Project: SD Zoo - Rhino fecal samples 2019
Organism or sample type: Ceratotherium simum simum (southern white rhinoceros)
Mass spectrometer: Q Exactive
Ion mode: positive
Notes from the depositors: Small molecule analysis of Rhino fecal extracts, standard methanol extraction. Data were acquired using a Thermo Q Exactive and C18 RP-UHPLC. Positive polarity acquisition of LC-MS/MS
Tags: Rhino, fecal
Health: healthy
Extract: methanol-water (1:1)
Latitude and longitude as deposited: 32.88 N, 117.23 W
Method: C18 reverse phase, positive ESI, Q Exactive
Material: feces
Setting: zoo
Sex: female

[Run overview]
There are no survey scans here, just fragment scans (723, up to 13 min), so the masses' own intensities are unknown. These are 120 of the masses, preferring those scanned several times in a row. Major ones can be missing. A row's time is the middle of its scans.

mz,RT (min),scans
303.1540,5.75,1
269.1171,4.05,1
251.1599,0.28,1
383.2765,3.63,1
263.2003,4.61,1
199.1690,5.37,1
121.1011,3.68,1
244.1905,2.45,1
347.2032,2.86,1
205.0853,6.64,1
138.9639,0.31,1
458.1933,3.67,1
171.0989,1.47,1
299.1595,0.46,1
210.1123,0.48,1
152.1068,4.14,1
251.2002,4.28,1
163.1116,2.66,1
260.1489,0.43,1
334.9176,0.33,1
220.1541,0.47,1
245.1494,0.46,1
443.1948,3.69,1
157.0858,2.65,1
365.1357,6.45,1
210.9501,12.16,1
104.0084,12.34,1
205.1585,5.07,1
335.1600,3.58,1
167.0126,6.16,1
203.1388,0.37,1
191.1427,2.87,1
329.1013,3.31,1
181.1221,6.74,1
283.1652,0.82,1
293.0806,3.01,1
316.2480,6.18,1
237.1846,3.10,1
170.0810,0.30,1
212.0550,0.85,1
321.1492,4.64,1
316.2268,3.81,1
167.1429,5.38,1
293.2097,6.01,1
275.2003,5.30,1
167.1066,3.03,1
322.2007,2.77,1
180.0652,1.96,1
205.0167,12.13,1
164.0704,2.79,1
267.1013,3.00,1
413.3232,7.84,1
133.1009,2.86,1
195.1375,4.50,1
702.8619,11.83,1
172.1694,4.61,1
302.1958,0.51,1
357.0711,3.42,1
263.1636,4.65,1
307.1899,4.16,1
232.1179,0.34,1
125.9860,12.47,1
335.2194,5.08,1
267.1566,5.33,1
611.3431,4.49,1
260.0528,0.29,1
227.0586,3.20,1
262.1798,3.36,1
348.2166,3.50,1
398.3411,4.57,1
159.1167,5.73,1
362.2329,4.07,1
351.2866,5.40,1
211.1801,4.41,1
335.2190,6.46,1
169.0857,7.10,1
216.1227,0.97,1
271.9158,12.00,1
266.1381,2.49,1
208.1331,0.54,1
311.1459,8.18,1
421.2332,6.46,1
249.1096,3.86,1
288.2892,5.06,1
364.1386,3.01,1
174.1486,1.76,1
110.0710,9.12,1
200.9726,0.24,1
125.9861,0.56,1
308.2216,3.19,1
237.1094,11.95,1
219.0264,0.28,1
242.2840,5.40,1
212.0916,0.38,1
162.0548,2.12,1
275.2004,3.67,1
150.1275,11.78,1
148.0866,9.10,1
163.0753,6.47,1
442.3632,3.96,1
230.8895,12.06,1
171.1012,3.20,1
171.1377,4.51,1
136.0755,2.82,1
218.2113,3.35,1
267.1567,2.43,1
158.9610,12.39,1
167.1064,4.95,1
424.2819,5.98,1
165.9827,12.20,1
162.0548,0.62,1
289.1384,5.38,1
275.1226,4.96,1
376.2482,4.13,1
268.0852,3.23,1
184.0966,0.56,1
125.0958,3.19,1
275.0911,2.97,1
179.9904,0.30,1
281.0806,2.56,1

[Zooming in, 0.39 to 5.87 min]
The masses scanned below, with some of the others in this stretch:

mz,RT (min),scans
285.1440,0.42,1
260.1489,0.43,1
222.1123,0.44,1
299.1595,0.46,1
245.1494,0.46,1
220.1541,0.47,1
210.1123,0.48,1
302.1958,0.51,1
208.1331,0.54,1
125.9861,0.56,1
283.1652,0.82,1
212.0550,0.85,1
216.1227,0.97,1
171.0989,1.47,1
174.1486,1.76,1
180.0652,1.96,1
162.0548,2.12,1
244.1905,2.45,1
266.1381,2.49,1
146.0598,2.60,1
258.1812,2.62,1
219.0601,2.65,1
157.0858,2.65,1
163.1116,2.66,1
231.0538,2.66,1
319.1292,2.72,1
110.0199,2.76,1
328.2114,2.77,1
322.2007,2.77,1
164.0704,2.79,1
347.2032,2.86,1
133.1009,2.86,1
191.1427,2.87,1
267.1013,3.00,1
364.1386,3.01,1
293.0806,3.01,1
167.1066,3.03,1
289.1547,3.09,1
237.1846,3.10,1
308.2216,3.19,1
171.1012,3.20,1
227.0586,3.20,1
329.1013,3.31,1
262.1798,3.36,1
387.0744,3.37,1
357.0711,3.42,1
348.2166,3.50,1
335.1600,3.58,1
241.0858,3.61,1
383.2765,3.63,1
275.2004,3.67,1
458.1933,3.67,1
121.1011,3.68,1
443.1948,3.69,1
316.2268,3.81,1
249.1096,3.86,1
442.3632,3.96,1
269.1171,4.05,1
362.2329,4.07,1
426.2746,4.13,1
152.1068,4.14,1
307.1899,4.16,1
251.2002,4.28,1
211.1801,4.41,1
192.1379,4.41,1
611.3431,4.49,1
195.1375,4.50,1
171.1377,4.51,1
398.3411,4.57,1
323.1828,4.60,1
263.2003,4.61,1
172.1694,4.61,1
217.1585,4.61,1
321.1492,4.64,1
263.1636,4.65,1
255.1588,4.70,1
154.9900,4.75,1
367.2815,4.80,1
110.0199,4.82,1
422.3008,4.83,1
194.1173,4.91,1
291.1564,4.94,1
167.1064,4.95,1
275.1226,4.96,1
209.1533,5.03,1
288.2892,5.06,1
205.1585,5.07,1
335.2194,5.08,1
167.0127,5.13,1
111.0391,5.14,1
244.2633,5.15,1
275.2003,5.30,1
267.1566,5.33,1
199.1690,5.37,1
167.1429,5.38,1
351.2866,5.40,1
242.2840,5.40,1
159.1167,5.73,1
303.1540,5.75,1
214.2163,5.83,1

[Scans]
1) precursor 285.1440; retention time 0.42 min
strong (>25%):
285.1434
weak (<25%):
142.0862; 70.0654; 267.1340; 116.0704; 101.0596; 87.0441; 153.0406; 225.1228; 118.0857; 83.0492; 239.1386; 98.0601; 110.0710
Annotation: Ion C13H21N2O5+, likely [M+H]+ of C13H20N2O5; structure open. Estimated probability 0.84.
Fragment ions: 70.0654 C4H8N+; 83.0492 C5H7O+; 87.0441 C4H7O2+; 98.0601 C5H8NO+; 101.0596 C5H9O2+; 116.0704 C5H10NO2+; 118.0857 C5H12NO2+; 142.0862 C7H12NO2+; 225.1228 C11H17N2O3+ (C2H4O2 lost); 239.1386 C12H19N2O3+ (CH2O2 lost); 267.1340 C13H19N2O4+ (H2O lost); 285.1434 C13H21N2O5+ (precursor)

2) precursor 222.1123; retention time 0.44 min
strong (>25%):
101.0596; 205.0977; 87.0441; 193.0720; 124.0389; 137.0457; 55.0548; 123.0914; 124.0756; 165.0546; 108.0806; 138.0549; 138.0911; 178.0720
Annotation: Composition C12H16NO3+; not identified further. Estimated probability 0.99.
Fragment ions: 55.0548 C4H7+; 87.0441 C4H7O2+; 101.0596 C5H9O2+; 108.0806 C7H10N+; 124.0389 C6H6NO2+ (C6H10O lost); 124.0756 C7H10NO+ (C5H6O2 lost); 138.0549 C7H8NO2+ (C5H8O lost); 138.0911 C8H12NO+ (C4H4O2 lost); 165.0546 C9H9O3+ (C3H7N lost)

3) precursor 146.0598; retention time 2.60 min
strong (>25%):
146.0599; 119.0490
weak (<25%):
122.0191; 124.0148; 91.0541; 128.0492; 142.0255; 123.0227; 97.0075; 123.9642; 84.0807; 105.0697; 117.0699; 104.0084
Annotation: Composition C9H8NO+; not identified further.

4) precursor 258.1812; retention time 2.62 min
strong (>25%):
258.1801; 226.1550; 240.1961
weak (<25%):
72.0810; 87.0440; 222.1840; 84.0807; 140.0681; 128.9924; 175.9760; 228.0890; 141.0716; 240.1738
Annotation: Best ion formula, uncertain: C12H24N3O3+. This scan alone may not settle the call. Estimated probability 0.69.
Fragment ions: 72.0810 C4H10N+; 84.0807 C5H10N+; 87.0440 C4H7O2+; 226.1550 C11H20N3O2+ (CH4O lost); 258.1801 C12H24N3O3+ (precursor)

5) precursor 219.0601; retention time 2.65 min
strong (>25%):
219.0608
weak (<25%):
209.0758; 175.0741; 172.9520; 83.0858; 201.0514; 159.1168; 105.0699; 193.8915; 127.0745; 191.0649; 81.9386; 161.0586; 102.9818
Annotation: Neutral losses: CO to 191.0649. Low-mass fragments fit 105.0699 C8H9+.

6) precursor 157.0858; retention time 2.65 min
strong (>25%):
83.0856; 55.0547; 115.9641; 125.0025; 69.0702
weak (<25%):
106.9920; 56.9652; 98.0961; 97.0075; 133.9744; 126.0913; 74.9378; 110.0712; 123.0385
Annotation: Composition C8H13O3+; not identified further. Much of the strong signal is not assigned to this ion.

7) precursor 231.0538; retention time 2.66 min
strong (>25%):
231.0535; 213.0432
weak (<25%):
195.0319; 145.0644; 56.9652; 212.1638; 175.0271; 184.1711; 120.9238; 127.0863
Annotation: Likely metal adduct ion. Estimated probability 0.95.

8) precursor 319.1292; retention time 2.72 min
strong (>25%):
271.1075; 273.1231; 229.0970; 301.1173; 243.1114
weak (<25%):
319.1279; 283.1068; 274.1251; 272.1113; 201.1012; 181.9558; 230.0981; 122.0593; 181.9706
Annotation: Ion C16H19N2O5+, likely [M+H]+ of C16H18N2O5; structure open. Estimated probability 0.80.
Fragment ions: 122.0593 C7H8NO+; 201.1012 C12H13N2O+; 229.0970 C13H13N2O2+ (C3H6O3 lost); 271.1075 C15H15N2O3+ (CH4O2 lost); 273.1231 C15H17N2O3+ (CH2O2 lost); 283.1068 C16H15N2O3+ (2 H2O lost); 301.1173 C16H17N2O4+ (H2O lost); 319.1279 C16H19N2O5+ (precursor)

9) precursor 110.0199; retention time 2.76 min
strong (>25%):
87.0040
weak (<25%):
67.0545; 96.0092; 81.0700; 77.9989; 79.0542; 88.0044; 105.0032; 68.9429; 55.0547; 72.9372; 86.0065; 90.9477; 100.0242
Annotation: Likely inorganic or metal-containing ion. This scan alone may not settle the call. Estimated probability 0.90.

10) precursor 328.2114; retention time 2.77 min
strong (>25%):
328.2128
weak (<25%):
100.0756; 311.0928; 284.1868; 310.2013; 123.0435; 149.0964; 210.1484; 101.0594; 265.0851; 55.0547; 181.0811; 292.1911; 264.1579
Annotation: Best ion formula, uncertain: C17H30NO5+. Estimated probability 0.84.
Fragment ions: 55.0547 C4H7+; 100.0756 C5H10NO+; 101.0594 C5H9O2+; 123.0435 C7H7O2+; 149.0964 C10H13O+; 210.1484 C12H20NO2+; 292.1911 C17H26NO3+ (2 H2O lost); 310.2013 C17H28NO4+ (H2O lost); 328.2128 C17H30NO5+ (precursor)

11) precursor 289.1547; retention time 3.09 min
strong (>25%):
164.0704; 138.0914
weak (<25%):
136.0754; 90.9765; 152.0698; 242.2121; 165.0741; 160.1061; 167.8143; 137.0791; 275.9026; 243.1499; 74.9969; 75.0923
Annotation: Composition C16H21N2O3+; not identified further. Estimated probability 1.00.
Fragment ions: 75.0923 C3H11N2+; 136.0754 C8H10NO+; 138.0914 C8H12NO+; 152.0698 C8H10NO2+; 164.0704 C9H10NO2+; 243.1499 C15H19N2O+ (CH2O2 lost)

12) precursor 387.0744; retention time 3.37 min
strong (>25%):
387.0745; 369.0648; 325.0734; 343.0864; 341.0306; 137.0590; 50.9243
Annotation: Level 4: C15H9F2N8O3+.
Fragment ions: 343.0864 C14H9F2N8O+ (CO2 lost); 369.0648 C15H7F2N8O2+ (H2O lost); 387.0745 C15H9F2N8O3+ (precursor)

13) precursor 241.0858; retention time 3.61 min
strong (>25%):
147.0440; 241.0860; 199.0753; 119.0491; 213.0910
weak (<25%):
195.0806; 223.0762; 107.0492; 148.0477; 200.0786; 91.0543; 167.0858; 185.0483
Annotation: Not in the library, but it fragments like p-coumaric acid (O=C(O)C=Cc1ccc(O)cc1) offset by +76.0313 = +C6H4. That gives C15H12O3 ([M+H]+). The scaffold is a hypothesis.
Fragment ions: 91.0543 C7H7+; 119.0491 C8H7O+; 147.0440 C9H7O2+ (C6H6O lost); 167.0858 C13H11+ (C2H2O3 lost); 195.0806 C14H11O+ (CH2O2 lost); 199.0753 C13H11O2+ (C2H2O lost); 241.0860 C15H13O3+ (precursor)

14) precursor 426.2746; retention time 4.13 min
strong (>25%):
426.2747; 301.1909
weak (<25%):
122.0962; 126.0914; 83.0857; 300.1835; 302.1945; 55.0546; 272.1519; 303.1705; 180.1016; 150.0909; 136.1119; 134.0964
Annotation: Best ion formula, uncertain: C25H36N3O3+. Estimated probability 0.69.
Fragment ions: 55.0546 C4H7+; 83.0857 C6H11+; 122.0962 C8H12N+; 126.0914 C7H12NO+; 301.1909 C18H25N2O2+; 303.1705 C17H23N2O3+; 426.2747 C25H36N3O3+ (precursor)

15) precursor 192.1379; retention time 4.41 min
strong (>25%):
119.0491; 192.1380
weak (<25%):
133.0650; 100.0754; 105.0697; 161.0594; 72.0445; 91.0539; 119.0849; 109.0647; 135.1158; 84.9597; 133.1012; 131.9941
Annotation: Composition C12H18NO+; not identified further. Estimated probability 1.00.
Fragment ions: 100.0754 C5H10NO+ (C7H8 lost); 105.0697 C8H9+ (C4H9NO lost); 119.0491 C8H7O+ (C4H11N lost); 133.0650 C9H9O+ (C3H9N lost); 192.1380 C12H18NO+ (precursor)

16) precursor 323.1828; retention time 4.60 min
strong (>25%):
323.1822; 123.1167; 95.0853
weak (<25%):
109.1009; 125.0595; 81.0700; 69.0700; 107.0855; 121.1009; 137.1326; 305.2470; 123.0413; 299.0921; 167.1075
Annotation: Low-mass fragments fit 137.1326 C10H17+, 125.0595 C7H9O2+, 123.1167 C9H15+, 121.1009 C9H13+, 109.1009 C8H13+, 107.0855 C8H11+, 95.0853 C7H11+, 81.0700 C6H9+, 69.0700 C5H9+.

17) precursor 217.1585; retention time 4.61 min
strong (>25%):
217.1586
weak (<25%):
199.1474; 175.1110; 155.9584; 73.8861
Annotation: Composition C15H21O+; not identified further. Estimated probability 0.99.
Fragment ions: 175.1110 C12H15O+ (C3H6 lost); 199.1474 C15H19+ (H2O lost); 217.1586 C15H21O+ (precursor)
Possible structures (probability): 2,2,4-trimethyl-5-prop-2-enyl-3,5-dihydrochromene, C=CCC1C=CC=C2OC(C)(C)CC(C)=C21 as [M+H]+, p=0.15; 8-isopropyl-2,5-dimethyl-tetralin-1,2-diol, Cc1ccc(C(C)C)c2c1CCC(C)(O)C2O as [M+H-H2O]+, p=0.03; something else, p=0.82

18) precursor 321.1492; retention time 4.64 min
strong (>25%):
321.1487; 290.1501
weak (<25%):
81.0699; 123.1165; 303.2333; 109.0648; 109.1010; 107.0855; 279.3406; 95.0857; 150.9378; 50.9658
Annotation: Low-mass fragments fit 123.1165 C9H15+, 109.1010 C8H13+, 109.0648 C7H9O+, 107.0855 C8H11+, 95.0857 C7H11+, 81.0699 C6H9+.

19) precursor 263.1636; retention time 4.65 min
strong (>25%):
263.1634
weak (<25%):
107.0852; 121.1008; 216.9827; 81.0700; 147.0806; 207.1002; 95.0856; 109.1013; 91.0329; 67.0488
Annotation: Best ion formula, uncertain: C16H23O3+. Estimated probability 0.83.
Fragment ions: 81.0700 C6H9+; 95.0856 C7H11+; 107.0852 C8H11+; 109.1013 C8H13+; 121.1008 C9H13+; 147.0806 C10H11O+; 263.1634 C16H23O3+ (precursor)
Possible structures for C16H22O3 [M+H]+ (probability): CC1=CC(C)C2(COC(c3ccco3)OC2)C(C)C1, p=0.13; C=CC(C)=CCCC(C)Cc1cc(C(=O)OC)co1, p=0.05; C=CC1=CC(=O)OC1OC1CC2CCC1(C)C2(C)C, p=0.04; something else, p=0.78

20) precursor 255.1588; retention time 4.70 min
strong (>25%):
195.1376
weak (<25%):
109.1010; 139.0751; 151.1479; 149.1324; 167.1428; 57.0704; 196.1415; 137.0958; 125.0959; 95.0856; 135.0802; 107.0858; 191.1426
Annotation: Ion C14H23O4+, likely [M+H]+ of C14H22O4; structure open. Estimated probability 0.90.
Fragment ions: 57.0704 C4H9+; 95.0856 C7H11+; 107.0858 C8H11+; 109.1010 C8H13+; 125.0959 C8H13O+; 135.0802 C9H11O+; 137.0958 C9H13O+; 139.0751 C8H11O2+; 149.1324 C11H17+; 151.1479 C11H19+; 167.1428 C11H19O+ (C3H4O3 lost); 191.1426 C13H19O+ (CH2O2 + H2O lost); 195.1376 C12H19O2+ (C2H4O2 lost)

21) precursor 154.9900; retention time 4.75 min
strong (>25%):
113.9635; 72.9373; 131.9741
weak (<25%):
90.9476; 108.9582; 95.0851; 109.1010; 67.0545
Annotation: Likely inorganic or metal-containing ion. Estimated probability 0.80.

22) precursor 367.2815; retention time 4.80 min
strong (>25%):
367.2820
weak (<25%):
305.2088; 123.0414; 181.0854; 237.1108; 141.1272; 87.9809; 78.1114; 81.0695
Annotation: Best ion formula, uncertain: C20H40NaO4+. Estimated probability 0.65.
Fragment ions: 81.0695 C6H9+; 123.0414 C5H8NaO2+; 141.1272 C9H17O+; 367.2820 C20H40NaO4+ (precursor)

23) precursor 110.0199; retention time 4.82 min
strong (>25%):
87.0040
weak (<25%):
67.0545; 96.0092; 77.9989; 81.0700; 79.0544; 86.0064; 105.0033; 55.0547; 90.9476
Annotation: No annotation.

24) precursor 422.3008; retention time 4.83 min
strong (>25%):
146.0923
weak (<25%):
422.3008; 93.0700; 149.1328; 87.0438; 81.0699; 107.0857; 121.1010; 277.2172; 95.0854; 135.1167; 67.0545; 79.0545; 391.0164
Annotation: Best ion formula, uncertain: C23H40N3O4+. Estimated probability 0.75.
Fragment ions: 67.0545 C5H7+; 79.0545 C6H7+; 81.0699 C6H9+; 87.0438 C4H7O2+; 93.0700 C7H9+; 95.0854 C7H11+; 107.0857 C8H11+; 121.1010 C9H13+; 135.1167 C10H15+; 146.0923 C5H12N3O2+; 149.1328 C11H17+; 422.3008 C23H40N3O4+ (precursor)

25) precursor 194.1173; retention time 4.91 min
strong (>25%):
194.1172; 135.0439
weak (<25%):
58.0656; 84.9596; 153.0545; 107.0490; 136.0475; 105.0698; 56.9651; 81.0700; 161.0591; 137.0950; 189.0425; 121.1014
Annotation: [M]+ of C11H16NO2; best candidate, uncertain: (4-carboxyphenyl)methyl-trimethylazanium, C[N+](C)(C)Cc1ccc(C(=O)O)cc1. Estimated probability 0.56.
Fragment ions: 58.0656 C3H8N+; 107.0490 C7H7O+ (C4H9NO lost); 135.0439 C8H7O2+ (C3H9N lost); 194.1172 C11H16NO2+ (precursor)
Possible structures for C11H16NO2 [M]+ (probability): (4-carboxyphenyl)methyl-trimethylazanium, C[N+](C)(C)Cc1ccc(C(=O)O)cc1, p=0.56; (3-carboxyphenyl)methyl-trimethylazanium, C[N+](C)(C)Cc1cccc(C(=O)O)c1, p=0.06; something else, p=0.38

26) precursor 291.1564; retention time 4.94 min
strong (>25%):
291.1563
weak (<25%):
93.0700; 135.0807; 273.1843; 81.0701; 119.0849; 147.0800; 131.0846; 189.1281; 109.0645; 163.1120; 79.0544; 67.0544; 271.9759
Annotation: Composition C15H24NaO4+; not identified further. This ion alone may not settle the call. Estimated probability 0.95.
Fragment ions: 67.0544 C5H7+; 79.0544 C6H7+; 81.0701 C6H9+; 93.0700 C7H9+; 109.0645 C7H9O+; 119.0849 C9H11+; 131.0846 C10H11+; 135.0807 C9H11O+; 147.0800 C10H11O+; 163.1120 C11H15O+; 189.1281 C13H17O+; 291.1563 C15H24NaO4+ (precursor)

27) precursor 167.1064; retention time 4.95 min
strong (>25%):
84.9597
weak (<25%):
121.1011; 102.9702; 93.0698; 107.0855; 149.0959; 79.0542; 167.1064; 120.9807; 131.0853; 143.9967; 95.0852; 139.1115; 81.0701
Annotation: Composition C10H15O2+; not identified further. Much of the strong signal is not assigned to this ion.

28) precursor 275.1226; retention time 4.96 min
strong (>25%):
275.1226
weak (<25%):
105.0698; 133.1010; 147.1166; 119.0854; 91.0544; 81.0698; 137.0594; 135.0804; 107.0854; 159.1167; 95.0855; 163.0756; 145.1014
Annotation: Low-mass fragments fit 159.1167 C12H15+, 147.1166 C11H15+, 145.1014 C11H13+, 135.0804 C9H11O+, 133.1010 C10H13+, 119.0854 C9H11+, 107.0854 C8H11+, 105.0698 C8H9+, 95.0855 C7H11+, 91.0544 C7H7+, 81.0698 C6H9+. Ranked ion formulas (unconfirmed): C11H19N2O6+ 0.15.

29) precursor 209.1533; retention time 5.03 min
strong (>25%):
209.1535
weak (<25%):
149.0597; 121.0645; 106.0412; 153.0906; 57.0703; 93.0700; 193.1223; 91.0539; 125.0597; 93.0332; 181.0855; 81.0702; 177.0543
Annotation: Composition C13H21O2+; not identified further. Estimated probability 0.93.
Fragment ions: 57.0703 C4H9+; 81.0702 C6H9+; 91.0539 C7H7+; 93.0332 C6H5O+; 93.0700 C7H9+; 106.0412 C7H6O+•; 121.0645 C8H9O+ (C5H12O lost); 125.0597 C7H9O2+ (C6H12 lost); 153.0906 C9H13O2+ (C4H8 lost); 193.1223 C12H17O2+ (CH4 lost); 209.1535 C13H21O2+ (precursor)

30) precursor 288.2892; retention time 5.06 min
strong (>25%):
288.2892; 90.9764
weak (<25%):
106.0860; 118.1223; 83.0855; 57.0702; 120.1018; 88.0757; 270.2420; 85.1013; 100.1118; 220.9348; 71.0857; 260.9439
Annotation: Composition C17H38NO2+; not identified further. Estimated probability 0.94.
Fragment ions: 57.0702 C4H9+; 71.0857 C5H11+; 83.0855 C6H11+; 85.1013 C6H13+; 288.2892 C17H38NO2+ (precursor)

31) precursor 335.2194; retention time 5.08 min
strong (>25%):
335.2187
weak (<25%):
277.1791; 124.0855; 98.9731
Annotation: Best ion formula, uncertain: C18H32NaO4+. This scan alone may not settle the call.

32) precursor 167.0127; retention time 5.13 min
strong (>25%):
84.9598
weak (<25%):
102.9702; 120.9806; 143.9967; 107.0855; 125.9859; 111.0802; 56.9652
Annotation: Likely inorganic or metal-containing ion. Estimated probability 0.80.

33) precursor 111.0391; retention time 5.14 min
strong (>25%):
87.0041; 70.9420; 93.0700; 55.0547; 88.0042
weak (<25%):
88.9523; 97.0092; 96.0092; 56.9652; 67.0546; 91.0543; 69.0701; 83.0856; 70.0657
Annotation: No confident match or formula.

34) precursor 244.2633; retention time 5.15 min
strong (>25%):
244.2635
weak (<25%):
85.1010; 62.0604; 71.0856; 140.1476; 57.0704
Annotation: Ion C15H34NO+, likely [M+H]+ of C15H33NO; structure open. Estimated probability 0.92.
Fragment ions: 57.0704 C4H9+; 62.0604 C2H8NO+; 71.0856 C5H11+; 85.1010 C6H13+; 244.2635 C15H34NO+ (precursor)
Possible structures for C15H33NO [M+H]+ (probability): 2-(tridecan-2-ylamino)ethanol, CCCCCCCCCCCC(C)NCCO, p=0.40; something else, p=0.60

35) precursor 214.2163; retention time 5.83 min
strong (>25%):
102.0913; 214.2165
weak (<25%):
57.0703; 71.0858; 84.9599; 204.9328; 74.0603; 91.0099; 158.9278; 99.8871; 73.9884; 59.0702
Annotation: Ion C13H28NO+, likely [M+H]+ of C13H27NO; structure open. Estimated probability 0.98.
Fragment ions: 57.0703 C4H9+; 71.0858 C5H11+; 102.0913 C5H12NO+; 214.2165 C13H28NO+ (precursor)
Possible structures for C13H27NO [M+H]+ (probability): N-octylpentanamide, CCCCCCCCNC(=O)CCCC, p=0.10; something else, p=0.90

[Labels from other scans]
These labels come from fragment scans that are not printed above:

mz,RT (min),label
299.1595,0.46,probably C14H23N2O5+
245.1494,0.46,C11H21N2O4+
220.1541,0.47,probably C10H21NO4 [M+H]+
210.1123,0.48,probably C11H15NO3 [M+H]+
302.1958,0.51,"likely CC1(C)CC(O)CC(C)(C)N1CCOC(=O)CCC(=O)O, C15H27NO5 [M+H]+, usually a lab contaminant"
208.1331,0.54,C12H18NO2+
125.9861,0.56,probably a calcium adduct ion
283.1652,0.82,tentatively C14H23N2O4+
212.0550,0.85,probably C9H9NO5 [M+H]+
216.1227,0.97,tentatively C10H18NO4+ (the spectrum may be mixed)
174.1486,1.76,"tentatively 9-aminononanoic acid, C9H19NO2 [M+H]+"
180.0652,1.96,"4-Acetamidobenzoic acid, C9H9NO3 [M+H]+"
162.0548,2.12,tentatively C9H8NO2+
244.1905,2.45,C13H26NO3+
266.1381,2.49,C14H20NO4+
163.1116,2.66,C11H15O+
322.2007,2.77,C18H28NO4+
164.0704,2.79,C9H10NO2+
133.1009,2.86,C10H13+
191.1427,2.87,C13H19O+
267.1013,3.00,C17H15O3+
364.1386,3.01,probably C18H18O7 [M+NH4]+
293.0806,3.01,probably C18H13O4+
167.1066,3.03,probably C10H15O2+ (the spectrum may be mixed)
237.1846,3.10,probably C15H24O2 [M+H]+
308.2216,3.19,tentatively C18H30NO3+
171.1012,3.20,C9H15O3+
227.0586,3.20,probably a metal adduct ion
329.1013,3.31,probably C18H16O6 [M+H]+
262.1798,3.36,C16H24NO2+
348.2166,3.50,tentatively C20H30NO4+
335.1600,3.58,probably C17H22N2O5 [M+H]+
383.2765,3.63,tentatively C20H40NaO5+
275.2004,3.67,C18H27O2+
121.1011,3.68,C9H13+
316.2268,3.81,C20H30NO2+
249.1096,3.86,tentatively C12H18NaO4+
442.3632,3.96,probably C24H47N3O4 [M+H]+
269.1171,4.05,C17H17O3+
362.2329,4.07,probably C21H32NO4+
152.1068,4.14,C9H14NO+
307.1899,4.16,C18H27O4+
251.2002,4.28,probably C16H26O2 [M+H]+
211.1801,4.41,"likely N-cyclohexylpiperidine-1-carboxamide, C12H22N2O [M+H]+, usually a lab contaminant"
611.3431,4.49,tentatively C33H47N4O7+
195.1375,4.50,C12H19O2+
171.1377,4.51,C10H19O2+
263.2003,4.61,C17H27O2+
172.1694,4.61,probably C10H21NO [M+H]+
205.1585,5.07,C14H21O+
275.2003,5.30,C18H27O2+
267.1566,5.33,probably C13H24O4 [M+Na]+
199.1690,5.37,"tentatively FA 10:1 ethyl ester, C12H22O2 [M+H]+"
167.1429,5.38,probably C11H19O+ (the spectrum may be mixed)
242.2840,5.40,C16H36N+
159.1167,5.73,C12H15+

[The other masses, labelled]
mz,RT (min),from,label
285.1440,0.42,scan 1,probably C13H20N2O5 [M+H]+
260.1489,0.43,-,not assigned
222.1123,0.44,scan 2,C12H16NO3+
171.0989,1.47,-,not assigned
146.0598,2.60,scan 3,probably C9H8NO+
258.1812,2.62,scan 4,tentatively C12H24N3O3+
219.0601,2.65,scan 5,not assigned
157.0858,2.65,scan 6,probably C8H13O3+ (the spectrum may be mixed)
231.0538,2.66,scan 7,probably a metal adduct ion
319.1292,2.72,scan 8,probably C16H18N2O5 [M+H]+
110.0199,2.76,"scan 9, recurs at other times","probably an inorganic or metal-containing ion (perhaps background, or a peak's tail)"
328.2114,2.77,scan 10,tentatively C17H30NO5+
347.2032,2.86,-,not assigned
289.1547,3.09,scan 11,C16H21N2O3+
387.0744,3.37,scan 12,C15H9F2N8O3+
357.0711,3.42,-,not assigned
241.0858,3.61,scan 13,probably C15H12O3 [M+H]+
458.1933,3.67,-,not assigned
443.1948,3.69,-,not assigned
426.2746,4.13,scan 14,tentatively C25H36N3O3+
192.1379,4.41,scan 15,C12H18NO+
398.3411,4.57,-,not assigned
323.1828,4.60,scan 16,not assigned
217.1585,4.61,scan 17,C15H21O+
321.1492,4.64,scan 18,not assigned
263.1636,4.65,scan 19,tentatively C16H23O3+
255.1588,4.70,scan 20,probably C14H22O4 [M+H]+
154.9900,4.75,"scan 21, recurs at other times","probably an inorganic or metal-containing ion (perhaps background, or a peak's tail)"
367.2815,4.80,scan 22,tentatively C20H40NaO4+
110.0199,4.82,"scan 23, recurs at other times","not assigned (perhaps background, or a peak's tail)"
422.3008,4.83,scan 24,tentatively C23H40N3O4+
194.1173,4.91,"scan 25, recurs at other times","tentatively (4-carboxyphenyl)methyl-trimethylazanium, C11H16NO2 [M]+, usually a lab contaminant (perhaps background, or a peak's tail)"
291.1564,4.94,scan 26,probably C15H24NaO4+
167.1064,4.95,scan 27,probably C10H15O2+ (the spectrum may be mixed)
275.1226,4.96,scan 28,not assigned
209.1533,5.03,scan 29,C13H21O2+
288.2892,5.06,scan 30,C17H38NO2+
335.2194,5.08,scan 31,tentatively C18H32NaO4+
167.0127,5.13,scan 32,probably an inorganic or metal-containing ion
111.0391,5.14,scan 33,not assigned
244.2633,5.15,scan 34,probably C15H33NO [M+H]+
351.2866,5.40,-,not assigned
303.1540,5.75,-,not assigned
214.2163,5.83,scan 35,probably C13H27NO [M+H]+